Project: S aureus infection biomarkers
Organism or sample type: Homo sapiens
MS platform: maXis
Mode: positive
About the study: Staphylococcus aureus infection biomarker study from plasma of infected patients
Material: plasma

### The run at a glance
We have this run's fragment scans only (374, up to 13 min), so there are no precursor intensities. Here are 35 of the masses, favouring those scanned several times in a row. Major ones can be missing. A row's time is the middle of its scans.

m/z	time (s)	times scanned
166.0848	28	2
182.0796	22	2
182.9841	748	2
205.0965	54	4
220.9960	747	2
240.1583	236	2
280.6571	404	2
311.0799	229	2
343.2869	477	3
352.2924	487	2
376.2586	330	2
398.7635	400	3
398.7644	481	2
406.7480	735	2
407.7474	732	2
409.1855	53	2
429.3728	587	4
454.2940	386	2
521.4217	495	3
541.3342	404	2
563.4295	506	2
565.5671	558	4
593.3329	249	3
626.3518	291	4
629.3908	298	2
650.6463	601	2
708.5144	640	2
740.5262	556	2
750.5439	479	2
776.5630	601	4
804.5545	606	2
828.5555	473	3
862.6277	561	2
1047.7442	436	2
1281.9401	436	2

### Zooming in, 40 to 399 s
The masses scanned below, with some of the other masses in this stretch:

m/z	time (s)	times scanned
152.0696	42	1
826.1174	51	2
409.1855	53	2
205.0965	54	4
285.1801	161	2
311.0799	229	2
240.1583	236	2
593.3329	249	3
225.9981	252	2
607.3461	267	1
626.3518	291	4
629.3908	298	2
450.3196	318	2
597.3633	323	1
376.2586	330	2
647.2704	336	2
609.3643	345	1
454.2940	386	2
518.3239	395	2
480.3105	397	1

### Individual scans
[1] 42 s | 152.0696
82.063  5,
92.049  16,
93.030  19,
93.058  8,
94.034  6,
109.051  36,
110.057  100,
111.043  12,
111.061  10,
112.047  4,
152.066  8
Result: Best ion formula, uncertain: C8H10NO2+. This scan alone may not settle the call. Some main peaks are unassigned, so the spectrum may be mixed.

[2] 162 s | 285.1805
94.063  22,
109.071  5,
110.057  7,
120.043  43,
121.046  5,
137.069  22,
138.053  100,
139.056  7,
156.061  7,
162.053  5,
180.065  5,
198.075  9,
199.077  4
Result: [M+H]+ of C14H24N2O4; best candidate, uncertain: Oseltamivir carboxylate, CCC(CC)OC1C=C(C(=O)O)CC(N)C1NC(C)=O. (p = 0.53). Likely class: Carboxylic acids and derivatives.
Annotated peaks: 94.063 C6H8N+; 120.043 C7H6NO+; 137.069 C7H9N2O+; 138.053 C7H8NO2+; 198.075 C9H12NO4+ (loss of C5H13N)
Chance of each structure for C14H24N2O4 [M+H]+: Oseltamivir carboxylate, CCC(CC)OC1C=C(C(=O)O)CC(N)C1NC(C)=O, p=0.53; CCC(CC)OC1CC(N)CC(C(=O)O)=C1NC(C)=O, p=0.06; CCC(CC)OC1C=C(C(=O)O)CC(NC(C)=O)C1N, p=0.05; CCC(C)COC1C=C(C(=O)O)CC(N)C1NC(C)=O, p=0.03; other, p=0.33

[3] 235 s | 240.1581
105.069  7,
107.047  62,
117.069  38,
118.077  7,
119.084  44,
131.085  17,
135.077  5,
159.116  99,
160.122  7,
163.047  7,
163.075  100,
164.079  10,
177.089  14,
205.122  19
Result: [M+NH4]+ of C13H18O3; best candidate, uncertain: 2-Hydroxyibuprofen, CC(C(=O)O)c1ccc(CC(C)(C)O)cc1. (p = 0.64). Likely class: Phenylpropanoic acids.
Annotated peaks: 105.069 C8H9+; 107.047 C7H7O+; 117.069 C9H9+; 119.084 C9H11+; 131.085 C10H11+; 159.116 C12H15+; 163.075 C10H11O2+; 177.089 C11H13O2+; 205.122 C13H17O2+ (loss of H2O + NH3)
Chance of each structure for C13H18O3 [M+NH4]+: 2-Hydroxyibuprofen, CC(C(=O)O)c1ccc(CC(C)(C)O)cc1, p=0.64; 3-Hydroxyibuprofen, CC(CO)Cc1ccc(C(C)C(=O)O)cc1, p=0.04; 1-Hydroxyibuprofen, CC(C(=O)O)c1ccc(C(O)C(C)C)cc1, p=0.04; other, p=0.28

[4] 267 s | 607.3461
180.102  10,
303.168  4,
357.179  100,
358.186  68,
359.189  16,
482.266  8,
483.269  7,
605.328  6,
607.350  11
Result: Best ion formula, uncertain: C34H47N4O6+. (p = 0.69).
Annotated peaks: 180.102 C10H14NO2+; 483.269 C29H39O6+; 607.350 C34H47N4O6+ (precursor)
Chance of each structure for C34H46N4O6 [M+H]+: CCC1=C(C)C(Cc2[nH]c(C=C3N=C(CC4NC(=O)C(C)C4CC)C(C)=C3CCC(=O)O)c(CCC(=O)OC)c2C)NC1=O (in silico), p=0.14; CCC1=C(C)C(Cc2[nH]c(C=C3N=C(CC4NC(=O)C(C)C4CC)C(C)=C3CCC(=O)OC)c(CCC(=O)O)c2C)NC1=O (in silico), p=0.03; other, p=0.83

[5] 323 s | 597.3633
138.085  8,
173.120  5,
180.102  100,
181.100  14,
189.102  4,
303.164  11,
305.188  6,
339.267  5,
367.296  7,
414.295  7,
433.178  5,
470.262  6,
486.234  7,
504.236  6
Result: Best ion formula, uncertain: C32H53O10+. This scan alone may not settle the call. Some main peaks are unassigned, so the spectrum may be mixed.

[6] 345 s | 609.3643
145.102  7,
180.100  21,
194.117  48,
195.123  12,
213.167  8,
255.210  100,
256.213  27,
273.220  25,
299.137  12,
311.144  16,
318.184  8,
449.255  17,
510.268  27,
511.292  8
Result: Ion C33H53O10+, likely [M+H]+ of C33H52O10; structure open. This scan alone may not settle the call. (p = 0.88).
Annotated peaks: 145.102 C11H13+; 255.210 C19H27+; 273.220 C19H29O+; 311.144 C23H19O+; 449.255 C25H37O7+; 511.292 C27H43O9+ (loss of C6H10O)

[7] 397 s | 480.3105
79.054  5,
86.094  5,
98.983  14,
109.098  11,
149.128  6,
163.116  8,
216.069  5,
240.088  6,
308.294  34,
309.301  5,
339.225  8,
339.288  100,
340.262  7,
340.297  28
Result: Likely the lipid LPE 18:1 (C23H46NO7P, [M+H]+). This scan alone may not settle the call. (p = 0.73).
Annotated peaks: 79.054 C6H7+; 98.983 H4O4P+; 308.294 C20H38NO+; 339.225 C16H36O5P+; 339.288 C21H39O3+; 340.262 C16H39NO4P+

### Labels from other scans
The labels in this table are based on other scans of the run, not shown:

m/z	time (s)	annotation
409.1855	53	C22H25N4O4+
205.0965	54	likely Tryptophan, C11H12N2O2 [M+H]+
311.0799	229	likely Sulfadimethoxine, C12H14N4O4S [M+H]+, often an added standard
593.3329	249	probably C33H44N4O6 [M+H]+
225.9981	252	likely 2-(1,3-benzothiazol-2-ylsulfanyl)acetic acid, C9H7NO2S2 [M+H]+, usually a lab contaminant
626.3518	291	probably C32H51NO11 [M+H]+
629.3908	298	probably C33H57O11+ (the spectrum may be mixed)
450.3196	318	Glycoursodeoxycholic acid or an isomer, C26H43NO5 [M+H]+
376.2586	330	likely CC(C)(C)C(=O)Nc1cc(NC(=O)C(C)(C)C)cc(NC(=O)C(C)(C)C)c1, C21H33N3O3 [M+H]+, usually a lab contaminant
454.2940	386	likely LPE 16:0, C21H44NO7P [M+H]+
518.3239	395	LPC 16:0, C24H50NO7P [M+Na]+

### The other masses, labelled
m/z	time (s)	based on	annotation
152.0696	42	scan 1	tentatively C8H10NO2+ (the spectrum may be mixed)
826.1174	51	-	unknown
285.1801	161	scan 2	tentatively Oseltamivir carboxylate, C14H24N2O4 [M+H]+
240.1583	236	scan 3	tentatively 2-Hydroxyibuprofen, C13H18O3 [M+NH4]+
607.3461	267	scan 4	tentatively C34H47N4O6+
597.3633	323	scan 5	tentatively C32H53O10+ (the spectrum may be mixed)
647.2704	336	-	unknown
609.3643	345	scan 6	probably C33H52O10 [M+H]+
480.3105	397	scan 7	likely LPE 18:1, C23H46NO7P [M+H]+